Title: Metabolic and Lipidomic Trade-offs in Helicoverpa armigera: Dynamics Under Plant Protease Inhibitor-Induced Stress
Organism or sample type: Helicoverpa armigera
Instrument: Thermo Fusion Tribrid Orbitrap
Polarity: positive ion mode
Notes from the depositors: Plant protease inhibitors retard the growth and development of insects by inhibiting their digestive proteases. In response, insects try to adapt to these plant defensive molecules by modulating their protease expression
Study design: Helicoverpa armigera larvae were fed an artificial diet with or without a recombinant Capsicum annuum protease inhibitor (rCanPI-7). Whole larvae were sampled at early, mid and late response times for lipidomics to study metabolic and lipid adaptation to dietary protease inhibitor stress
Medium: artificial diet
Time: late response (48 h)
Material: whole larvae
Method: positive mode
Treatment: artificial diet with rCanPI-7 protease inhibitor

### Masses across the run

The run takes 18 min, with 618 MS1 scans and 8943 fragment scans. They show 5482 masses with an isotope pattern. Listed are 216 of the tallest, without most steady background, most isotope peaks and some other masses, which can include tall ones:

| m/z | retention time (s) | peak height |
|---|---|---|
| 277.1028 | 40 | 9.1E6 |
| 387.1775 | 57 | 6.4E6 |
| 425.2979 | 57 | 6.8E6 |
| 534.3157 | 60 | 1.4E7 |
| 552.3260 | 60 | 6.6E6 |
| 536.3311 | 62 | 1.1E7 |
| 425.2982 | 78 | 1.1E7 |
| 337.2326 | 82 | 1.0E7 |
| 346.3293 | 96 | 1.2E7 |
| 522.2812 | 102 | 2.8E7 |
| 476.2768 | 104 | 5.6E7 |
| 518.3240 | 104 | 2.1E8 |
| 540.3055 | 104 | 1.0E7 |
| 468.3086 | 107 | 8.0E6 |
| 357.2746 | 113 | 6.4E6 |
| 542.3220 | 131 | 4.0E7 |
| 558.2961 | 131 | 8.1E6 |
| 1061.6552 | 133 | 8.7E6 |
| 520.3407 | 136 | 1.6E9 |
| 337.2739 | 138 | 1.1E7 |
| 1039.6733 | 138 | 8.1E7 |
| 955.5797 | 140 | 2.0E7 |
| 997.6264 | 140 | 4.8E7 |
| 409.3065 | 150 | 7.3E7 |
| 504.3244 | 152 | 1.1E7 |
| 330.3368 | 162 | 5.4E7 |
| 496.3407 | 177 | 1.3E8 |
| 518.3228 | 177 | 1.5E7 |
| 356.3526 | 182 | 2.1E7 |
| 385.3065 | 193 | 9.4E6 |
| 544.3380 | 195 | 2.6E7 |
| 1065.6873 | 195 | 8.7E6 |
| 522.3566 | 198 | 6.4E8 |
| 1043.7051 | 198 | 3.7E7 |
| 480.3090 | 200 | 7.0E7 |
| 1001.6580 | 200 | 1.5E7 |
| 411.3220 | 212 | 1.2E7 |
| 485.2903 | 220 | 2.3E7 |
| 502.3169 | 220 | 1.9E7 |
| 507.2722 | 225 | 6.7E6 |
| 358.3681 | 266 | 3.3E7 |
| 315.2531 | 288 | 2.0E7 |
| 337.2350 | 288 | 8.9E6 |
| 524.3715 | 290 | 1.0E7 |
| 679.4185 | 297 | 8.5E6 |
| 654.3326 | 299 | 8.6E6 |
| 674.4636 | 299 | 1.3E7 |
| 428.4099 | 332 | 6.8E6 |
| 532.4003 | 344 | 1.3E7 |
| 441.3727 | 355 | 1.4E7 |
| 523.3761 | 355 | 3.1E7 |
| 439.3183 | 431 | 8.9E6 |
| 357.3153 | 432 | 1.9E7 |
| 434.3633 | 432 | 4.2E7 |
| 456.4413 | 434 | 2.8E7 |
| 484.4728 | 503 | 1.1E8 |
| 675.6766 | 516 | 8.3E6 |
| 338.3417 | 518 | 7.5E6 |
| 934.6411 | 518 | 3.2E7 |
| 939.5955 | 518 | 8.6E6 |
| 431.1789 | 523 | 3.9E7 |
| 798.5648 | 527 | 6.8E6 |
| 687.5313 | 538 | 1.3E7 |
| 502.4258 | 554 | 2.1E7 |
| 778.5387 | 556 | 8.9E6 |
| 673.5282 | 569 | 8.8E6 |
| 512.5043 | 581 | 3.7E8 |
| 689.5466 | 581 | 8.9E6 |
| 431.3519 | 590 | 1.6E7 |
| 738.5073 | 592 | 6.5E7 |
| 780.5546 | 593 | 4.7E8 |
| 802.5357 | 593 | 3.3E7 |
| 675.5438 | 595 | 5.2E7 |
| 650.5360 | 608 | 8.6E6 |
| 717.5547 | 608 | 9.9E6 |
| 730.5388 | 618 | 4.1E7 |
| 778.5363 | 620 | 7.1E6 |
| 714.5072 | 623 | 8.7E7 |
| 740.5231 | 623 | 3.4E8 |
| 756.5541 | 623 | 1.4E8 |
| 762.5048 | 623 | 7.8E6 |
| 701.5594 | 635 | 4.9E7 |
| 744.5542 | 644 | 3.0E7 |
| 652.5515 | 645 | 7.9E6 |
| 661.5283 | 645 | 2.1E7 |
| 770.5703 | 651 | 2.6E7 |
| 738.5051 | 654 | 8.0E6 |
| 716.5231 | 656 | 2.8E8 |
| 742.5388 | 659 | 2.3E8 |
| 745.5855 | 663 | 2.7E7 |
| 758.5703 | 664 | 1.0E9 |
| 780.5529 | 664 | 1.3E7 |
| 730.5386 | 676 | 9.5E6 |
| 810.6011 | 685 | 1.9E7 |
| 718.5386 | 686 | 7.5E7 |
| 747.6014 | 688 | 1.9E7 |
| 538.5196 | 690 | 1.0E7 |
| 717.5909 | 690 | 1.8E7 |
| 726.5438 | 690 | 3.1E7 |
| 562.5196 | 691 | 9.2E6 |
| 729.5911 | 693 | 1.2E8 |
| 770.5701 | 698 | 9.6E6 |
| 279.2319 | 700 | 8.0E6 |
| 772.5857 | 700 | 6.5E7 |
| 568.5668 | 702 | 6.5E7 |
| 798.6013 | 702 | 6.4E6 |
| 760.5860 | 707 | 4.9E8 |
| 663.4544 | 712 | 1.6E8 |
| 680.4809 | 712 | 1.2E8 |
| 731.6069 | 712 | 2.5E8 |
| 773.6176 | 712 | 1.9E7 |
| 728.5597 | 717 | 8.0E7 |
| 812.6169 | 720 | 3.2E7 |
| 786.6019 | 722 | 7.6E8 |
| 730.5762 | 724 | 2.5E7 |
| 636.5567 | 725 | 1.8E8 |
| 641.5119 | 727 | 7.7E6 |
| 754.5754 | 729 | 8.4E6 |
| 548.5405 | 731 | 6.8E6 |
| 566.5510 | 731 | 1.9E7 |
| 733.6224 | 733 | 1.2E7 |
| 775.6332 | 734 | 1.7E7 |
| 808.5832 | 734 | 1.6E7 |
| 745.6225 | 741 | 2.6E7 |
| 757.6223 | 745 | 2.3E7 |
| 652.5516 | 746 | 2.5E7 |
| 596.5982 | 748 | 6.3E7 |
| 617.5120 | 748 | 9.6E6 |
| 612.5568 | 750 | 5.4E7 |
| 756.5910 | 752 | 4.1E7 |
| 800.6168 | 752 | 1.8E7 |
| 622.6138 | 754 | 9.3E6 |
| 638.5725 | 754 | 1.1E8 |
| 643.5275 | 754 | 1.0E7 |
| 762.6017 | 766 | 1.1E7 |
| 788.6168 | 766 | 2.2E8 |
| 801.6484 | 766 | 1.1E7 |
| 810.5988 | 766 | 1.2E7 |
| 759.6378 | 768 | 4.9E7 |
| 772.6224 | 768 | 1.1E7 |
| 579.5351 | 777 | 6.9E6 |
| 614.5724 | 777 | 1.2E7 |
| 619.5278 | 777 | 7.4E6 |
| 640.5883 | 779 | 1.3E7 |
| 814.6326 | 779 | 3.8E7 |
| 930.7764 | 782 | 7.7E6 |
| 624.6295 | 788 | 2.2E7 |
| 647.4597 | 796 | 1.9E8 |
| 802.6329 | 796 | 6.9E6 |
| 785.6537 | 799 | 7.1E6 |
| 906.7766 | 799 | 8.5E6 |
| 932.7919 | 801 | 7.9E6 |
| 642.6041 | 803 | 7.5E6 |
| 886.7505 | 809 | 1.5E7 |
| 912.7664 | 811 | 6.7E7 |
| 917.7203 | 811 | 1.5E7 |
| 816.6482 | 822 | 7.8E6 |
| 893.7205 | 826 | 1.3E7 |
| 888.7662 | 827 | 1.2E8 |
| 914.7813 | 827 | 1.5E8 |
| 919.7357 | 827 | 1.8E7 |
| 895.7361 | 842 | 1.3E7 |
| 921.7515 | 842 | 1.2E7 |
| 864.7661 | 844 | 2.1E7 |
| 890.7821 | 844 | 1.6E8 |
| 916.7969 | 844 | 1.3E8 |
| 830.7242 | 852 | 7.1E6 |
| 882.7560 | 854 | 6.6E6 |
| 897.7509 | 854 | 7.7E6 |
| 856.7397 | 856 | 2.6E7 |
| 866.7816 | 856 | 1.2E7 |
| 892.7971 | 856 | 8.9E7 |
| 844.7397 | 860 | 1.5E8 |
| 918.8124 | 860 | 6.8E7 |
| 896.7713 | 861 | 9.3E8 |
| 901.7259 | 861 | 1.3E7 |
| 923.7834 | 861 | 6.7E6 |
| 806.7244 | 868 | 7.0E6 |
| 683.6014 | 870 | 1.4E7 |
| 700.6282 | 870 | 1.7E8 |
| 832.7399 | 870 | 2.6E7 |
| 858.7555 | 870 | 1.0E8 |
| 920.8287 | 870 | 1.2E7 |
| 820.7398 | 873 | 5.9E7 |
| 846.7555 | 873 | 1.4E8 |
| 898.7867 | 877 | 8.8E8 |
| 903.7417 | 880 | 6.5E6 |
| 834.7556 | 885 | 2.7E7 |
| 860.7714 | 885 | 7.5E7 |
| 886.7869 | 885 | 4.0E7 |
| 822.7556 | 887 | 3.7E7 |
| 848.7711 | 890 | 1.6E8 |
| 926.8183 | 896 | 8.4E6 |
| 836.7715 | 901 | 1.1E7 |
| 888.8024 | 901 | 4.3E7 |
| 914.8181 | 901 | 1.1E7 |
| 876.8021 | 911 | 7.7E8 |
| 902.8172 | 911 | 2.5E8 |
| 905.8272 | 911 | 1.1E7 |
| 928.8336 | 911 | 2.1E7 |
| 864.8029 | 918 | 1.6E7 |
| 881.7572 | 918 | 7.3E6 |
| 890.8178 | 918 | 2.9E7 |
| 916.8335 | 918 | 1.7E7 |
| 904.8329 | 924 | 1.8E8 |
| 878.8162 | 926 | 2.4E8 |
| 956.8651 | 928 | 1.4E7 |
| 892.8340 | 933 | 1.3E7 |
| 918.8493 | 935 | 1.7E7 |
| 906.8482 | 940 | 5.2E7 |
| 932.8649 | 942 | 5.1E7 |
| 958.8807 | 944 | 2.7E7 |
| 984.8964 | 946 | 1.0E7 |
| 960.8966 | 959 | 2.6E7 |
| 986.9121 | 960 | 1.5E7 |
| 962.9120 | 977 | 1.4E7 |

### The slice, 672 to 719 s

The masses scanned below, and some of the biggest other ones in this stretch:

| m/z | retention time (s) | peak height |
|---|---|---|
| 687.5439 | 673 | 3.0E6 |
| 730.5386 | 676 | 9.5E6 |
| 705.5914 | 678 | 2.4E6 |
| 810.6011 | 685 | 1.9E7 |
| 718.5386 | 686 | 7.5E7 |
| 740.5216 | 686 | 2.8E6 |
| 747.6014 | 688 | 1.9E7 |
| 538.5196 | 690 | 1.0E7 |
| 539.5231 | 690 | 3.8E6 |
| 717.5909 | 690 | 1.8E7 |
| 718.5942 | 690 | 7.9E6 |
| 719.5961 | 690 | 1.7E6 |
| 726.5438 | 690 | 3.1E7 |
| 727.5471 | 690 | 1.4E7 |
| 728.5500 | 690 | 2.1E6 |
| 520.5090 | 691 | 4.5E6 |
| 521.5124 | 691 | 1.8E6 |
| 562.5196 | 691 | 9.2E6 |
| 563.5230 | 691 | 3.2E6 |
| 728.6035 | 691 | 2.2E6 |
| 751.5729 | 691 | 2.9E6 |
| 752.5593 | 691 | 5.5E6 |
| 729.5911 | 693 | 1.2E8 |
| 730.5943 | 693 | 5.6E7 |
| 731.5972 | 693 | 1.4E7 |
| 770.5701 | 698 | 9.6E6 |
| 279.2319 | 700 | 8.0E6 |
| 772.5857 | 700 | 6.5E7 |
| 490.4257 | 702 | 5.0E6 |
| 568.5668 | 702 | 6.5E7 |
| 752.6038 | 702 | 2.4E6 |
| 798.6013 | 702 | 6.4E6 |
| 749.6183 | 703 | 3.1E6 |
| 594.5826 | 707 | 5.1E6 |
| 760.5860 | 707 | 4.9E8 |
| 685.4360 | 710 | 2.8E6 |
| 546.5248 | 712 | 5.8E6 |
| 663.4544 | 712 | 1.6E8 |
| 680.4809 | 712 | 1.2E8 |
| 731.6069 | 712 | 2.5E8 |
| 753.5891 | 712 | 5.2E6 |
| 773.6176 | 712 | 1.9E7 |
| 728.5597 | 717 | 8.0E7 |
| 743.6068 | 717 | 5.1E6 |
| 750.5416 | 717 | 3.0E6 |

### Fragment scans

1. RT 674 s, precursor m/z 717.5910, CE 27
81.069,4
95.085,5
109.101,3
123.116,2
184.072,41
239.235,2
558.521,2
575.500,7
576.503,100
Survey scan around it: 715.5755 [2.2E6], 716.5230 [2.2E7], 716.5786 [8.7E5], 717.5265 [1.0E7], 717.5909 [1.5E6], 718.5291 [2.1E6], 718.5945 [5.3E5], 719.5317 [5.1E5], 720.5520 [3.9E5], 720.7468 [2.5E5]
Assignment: Ion formula C40H82N2O6P+; adduct and structure open. The spectrum may be mixed.

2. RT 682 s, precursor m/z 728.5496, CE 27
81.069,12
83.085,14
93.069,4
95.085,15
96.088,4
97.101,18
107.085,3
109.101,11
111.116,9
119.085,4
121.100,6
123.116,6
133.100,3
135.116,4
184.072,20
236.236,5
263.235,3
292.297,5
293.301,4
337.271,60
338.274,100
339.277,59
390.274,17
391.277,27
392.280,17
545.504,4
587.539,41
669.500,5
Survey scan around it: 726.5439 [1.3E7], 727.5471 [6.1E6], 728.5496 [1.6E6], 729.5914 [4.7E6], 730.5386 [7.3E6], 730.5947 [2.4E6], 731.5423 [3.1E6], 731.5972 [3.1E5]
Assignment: Ion formula C41H77NO7P+; adduct and structure open. The selected precursor is its M+2 isotope peak.

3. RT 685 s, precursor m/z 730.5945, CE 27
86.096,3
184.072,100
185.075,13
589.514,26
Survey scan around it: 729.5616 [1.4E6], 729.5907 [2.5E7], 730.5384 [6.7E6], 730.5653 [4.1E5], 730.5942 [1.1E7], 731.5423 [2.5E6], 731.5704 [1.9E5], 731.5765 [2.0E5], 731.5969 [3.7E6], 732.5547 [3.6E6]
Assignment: Lipid SM 36:2;O2 (C41H81N2O6P, [M+H]+); chains and positions are not fixed. The selected precursor is its M+1 isotope peak.

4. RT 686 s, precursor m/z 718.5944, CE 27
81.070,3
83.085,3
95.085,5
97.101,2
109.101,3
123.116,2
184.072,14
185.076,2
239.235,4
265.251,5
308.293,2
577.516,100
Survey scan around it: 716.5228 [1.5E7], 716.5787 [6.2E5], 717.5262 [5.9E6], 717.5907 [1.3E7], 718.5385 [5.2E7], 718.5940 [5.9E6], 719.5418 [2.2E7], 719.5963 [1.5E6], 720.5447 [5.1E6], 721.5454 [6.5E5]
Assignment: Ion formula C40H82N2O6P+; adduct and structure open. The selected precursor is its M+1 isotope peak. The spectrum may be mixed.

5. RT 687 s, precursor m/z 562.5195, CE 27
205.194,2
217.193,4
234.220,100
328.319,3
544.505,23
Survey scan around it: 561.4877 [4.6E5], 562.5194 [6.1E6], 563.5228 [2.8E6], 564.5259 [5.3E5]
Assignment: A weak lead: Cer 36:3;O2, C36H67NO3, [M+H]+.
Peak formulas, by exact mass:
  234.220 = C16H28N+
  544.505 = C36H66NO2+ (H2O lost)

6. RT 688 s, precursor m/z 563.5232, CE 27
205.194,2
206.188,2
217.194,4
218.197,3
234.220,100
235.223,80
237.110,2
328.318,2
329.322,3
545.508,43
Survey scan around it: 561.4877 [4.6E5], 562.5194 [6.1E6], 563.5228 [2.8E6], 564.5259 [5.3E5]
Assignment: Ion formula C36H68NO3+; adduct and structure open. The selected precursor is its M+1 isotope peak.

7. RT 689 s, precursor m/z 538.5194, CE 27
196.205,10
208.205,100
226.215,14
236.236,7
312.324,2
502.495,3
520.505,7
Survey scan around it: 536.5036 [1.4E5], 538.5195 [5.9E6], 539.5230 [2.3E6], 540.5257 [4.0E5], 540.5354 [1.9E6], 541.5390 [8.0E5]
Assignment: A weak lead: Cer 34:1;O2, C34H67NO3, [M+H]+.
Peak formulas, by exact mass:
  196.205 = C13H26N+
  208.205 = C14H26N+
  226.215 = C14H28NO+
  236.236 = C16H30N+
  520.505 = C34H66NO2+ (H2O lost)

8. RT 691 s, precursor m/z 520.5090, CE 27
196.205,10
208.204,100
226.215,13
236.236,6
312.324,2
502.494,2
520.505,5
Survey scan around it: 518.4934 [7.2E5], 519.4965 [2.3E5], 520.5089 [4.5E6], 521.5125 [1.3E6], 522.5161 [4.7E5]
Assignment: Comes out with scan 7, and together they fit one molecule, C34H67NO3, as [M+H]+ there and [M+H-H2O]+ here. Likely the lipid Cer 34:1;O2 (C34H67NO3, [M+H-H2O]+).
Peak formulas, by exact mass:
  196.205 = C13H26N+
  208.204 = C14H26N+
  226.215 = C14H28NO+
  236.236 = C16H30N+
  520.505 = precursor

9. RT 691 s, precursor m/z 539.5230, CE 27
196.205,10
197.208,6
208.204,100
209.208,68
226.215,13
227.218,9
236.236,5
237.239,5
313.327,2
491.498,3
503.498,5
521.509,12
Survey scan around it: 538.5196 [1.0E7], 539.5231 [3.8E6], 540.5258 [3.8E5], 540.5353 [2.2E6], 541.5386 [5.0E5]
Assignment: A weak lead: Cer 34:1;O2, C34H67NO3, [M+H]+. The selected precursor is its M+1 isotope peak.

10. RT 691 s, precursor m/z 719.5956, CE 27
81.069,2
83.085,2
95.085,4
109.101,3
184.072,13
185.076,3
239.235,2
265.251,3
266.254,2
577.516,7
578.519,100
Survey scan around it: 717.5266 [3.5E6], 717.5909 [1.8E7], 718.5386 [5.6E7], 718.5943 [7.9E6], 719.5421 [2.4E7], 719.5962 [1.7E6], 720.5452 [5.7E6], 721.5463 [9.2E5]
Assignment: Ion formula probably C40H82N2O6P+. The selected precursor is its M+2 isotope peak. The spectrum may be mixed.

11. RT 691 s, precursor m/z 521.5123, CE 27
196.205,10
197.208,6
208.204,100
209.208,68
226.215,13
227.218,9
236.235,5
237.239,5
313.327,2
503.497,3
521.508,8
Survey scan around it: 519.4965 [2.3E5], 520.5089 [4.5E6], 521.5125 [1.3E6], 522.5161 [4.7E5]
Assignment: Likely the lipid Cer 34:1;O2 (C34H67NO3, [M+H-H2O]+). The selected precursor is its M+1 isotope peak.

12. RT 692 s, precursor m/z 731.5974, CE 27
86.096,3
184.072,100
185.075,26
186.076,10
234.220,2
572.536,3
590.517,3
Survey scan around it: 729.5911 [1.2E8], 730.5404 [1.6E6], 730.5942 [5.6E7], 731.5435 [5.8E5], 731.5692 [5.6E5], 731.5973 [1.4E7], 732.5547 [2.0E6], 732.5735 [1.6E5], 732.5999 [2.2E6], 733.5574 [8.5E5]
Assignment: A weak lead: SM 36:2;O2, C41H81N2O6P, [M+H]+. The selected precursor is its M+2 isotope peak.

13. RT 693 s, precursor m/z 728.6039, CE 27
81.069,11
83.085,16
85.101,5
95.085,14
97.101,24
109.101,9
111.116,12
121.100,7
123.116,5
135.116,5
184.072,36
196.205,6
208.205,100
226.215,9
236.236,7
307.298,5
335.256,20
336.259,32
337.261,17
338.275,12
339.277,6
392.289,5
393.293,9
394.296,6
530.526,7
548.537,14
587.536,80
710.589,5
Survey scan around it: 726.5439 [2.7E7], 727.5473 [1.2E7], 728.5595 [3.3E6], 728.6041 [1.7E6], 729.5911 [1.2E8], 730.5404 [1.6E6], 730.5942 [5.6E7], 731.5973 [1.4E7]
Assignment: Fragments with one fitting formula: 123.116 C9H15+, 121.100 C9H13+, 111.116 C8H15+, 109.101 C8H13+, 97.101 C7H13+, 95.085 C7H11+, 85.101 C6H13+, 83.085 C6H11+, 81.069 C6H9+. The spectrum may be mixed.

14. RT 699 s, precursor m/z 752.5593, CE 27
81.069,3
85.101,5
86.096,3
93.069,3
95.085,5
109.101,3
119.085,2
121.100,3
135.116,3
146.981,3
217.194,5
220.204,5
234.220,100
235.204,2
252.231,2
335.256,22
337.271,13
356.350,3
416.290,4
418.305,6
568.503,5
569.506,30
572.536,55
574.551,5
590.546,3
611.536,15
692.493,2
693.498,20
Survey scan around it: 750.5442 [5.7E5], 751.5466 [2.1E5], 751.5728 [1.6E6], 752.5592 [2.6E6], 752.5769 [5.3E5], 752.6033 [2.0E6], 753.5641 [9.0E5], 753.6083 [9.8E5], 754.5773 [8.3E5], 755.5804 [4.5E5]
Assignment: A weak lead: PE O-38:5, C43H78NO7P, [M+H]+.
Peak formulas, by exact mass:
  85.101 = C6H13+
  95.085 = C7H11+
  217.194 = C16H25+
  220.204 = C15H26N+
  234.220 = C16H28N+
  335.256 = C21H35O3+
  337.271 = C21H37O3+
  418.305 = C22H45NO4P+
  569.506 = C42H65+
  572.536 = C38H70NO2+
  574.551 = C38H72NO2+
  611.536 = C41H71O3+

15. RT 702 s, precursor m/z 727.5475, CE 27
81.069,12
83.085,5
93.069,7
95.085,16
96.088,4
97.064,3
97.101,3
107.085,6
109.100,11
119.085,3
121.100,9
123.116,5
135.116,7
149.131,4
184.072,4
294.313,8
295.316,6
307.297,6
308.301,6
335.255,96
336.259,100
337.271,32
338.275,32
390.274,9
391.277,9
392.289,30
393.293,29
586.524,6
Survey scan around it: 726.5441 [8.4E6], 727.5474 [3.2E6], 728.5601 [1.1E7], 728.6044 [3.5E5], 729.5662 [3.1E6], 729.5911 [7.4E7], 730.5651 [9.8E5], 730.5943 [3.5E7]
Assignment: Ion formula C41H77NO7P+; adduct and structure open. The selected precursor is its M+1 isotope peak.

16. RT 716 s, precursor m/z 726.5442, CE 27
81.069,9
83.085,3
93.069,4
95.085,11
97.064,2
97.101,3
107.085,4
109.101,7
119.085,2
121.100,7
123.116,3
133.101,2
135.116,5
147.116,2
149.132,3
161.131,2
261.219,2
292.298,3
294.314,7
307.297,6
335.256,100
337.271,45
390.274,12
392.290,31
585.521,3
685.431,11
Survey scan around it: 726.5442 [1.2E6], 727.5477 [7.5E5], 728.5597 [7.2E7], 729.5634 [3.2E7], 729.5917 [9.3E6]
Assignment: Ion formula C41H77NO7P+; adduct and structure open.
Peak formulas, by exact mass:
  81.069 = C6H9+
  95.085 = C7H11+
  107.085 = C8H11+
  109.101 = C8H13+
  121.100 = C9H13+
  135.116 = C10H15+
  294.314 = C20H40N+
  307.297 = C21H39O+
  335.256 = C21H35O3+
  337.271 = C21H37O3+
  390.274 = C20H41NO4P+
  392.290 = C20H43NO4P+

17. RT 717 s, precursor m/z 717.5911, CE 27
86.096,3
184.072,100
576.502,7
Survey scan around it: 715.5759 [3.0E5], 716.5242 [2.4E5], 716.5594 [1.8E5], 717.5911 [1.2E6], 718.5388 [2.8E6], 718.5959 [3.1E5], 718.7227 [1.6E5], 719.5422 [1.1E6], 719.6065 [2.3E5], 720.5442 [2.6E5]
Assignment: Likely formula C40H81N2O6P ([M+H]+, ion C40H82N2O6P+).
Peak formulas, by exact mass:
  184.072 = C5H15NO4P+

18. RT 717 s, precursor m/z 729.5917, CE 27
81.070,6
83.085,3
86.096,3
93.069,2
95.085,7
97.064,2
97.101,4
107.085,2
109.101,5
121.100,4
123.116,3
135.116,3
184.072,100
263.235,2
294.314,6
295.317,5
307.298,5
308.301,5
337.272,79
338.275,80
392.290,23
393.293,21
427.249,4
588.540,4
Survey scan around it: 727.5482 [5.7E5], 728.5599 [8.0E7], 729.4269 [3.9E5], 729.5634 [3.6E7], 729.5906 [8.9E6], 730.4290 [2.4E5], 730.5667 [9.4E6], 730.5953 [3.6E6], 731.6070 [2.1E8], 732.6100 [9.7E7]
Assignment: Lipid SM 36:2;O2 (C41H81N2O6P, [M+H]+); chains and positions are not fixed.
Peak formulas, by exact mass:
  81.070 = C6H9+
  95.085 = C7H11+
  109.101 = C8H13+
  184.072 = C5H15NO4P+
  294.314 = C20H40N+
  307.298 = C21H39O+
  337.272 = C21H37O3+
  392.290 = C20H43NO4P+

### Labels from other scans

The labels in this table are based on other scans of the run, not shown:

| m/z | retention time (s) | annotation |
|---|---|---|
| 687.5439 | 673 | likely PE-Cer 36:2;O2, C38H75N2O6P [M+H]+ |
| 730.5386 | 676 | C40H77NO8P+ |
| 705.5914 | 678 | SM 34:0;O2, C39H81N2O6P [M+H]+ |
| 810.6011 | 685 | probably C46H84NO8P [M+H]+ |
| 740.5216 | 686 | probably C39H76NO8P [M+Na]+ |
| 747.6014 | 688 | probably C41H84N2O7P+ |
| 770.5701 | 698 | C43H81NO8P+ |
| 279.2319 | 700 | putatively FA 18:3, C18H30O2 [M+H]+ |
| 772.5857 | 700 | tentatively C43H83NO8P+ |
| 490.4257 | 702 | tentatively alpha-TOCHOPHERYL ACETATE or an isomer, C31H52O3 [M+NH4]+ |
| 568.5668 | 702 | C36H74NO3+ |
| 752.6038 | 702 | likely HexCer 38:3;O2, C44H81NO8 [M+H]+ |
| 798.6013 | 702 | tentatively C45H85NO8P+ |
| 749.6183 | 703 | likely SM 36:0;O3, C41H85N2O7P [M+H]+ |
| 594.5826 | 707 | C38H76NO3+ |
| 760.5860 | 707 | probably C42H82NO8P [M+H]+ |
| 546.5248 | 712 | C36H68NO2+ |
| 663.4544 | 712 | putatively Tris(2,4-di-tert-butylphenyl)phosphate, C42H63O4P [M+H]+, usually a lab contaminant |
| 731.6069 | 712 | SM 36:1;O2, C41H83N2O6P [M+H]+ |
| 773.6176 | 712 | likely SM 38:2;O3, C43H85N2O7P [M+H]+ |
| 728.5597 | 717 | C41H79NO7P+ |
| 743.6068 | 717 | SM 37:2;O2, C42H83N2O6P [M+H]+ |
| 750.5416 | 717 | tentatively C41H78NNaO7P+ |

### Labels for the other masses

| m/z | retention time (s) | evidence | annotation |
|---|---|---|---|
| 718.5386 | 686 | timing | probably [M+H]+ of the molecule that gives 740.5216 (C39H76NO8P) |
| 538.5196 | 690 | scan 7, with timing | probably [M+H]+ of the molecule that gives 520.5090 (likely Cer 34:1;O2) |
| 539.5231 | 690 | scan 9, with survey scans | probably an isotope peak of 538.5196 |
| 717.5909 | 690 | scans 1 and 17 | probably C40H81N2O6P [M+H]+ |
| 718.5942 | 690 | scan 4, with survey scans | probably an isotope peak of 717.5909 |
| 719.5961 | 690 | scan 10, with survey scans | probably an isotope peak of 717.5909 |
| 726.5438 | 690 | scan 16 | C41H77NO7P+ |
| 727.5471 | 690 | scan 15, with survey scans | probably an isotope peak of 726.5438 |
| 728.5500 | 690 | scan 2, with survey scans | probably an isotope peak of 726.5438 |
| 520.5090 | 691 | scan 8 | likely Cer 34:1;O2, C34H67NO3 [M+H-H2O]+ |
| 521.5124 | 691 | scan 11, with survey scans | probably an isotope peak of 520.5090 |
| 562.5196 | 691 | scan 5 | tentatively Cer 36:3;O2, C36H67NO3 [M+H]+ |
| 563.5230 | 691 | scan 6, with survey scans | probably an isotope peak of 562.5196 |
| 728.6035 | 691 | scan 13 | unlabelled |
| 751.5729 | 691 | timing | probably [M+Na]+ of the molecule that gives 729.5911 (SM 36:2;O2) |
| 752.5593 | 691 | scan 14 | tentatively PE O-38:5, C43H78NO7P [M+H]+ |
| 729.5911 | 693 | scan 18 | SM 36:2;O2, C41H81N2O6P [M+H]+ |
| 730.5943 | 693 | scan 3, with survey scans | probably an isotope peak of 729.5911 |
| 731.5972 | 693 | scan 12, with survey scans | probably an isotope peak of 729.5911 |
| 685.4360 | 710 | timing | probably [M+Na]+ of the molecule that gives 663.4544 (putatively Tris(2,4-di-tert-butylphenyl)phosphate), usually a lab contaminant |
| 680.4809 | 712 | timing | probably [M+NH4]+ of the molecule that gives 663.4544 (putatively Tris(2,4-di-tert-butylphenyl)phosphate), usually a lab contaminant |
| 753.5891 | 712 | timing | probably [M+Na]+ of the molecule that gives 731.6069 (SM 36:1;O2) |

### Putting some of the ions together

- At 686 s, 2 masses probably come from one molecule, C39H76NO8P: 740.5216 [M+Na]+ and 718.5386 [M+H]+.
- At 691 s, 2 masses probably come from one molecule, likely Cer 34:1;O2 (C34H67NO3): 520.5090 [M+H-H2O]+ and 538.5196 [M+H]+.
- At 693 s, 2 masses probably come from one molecule, SM 36:2;O2 (C41H81N2O6P): 729.5911 [M+H]+ and 751.5729 [M+Na]+.
- At 712 s, 2 masses probably come from one molecule, SM 36:1;O2 (C41H83N2O6P): 731.6069 [M+H]+ and 753.5891 [M+Na]+.
- At 712 s, 3 masses probably come from one molecule, putatively Tris(2,4-di-tert-butylphenyl)phosphate (C42H63O4P), usually a lab contaminant: 663.4544 [M+H]+, 685.4360 [M+Na]+ and 680.4809 [M+NH4]+.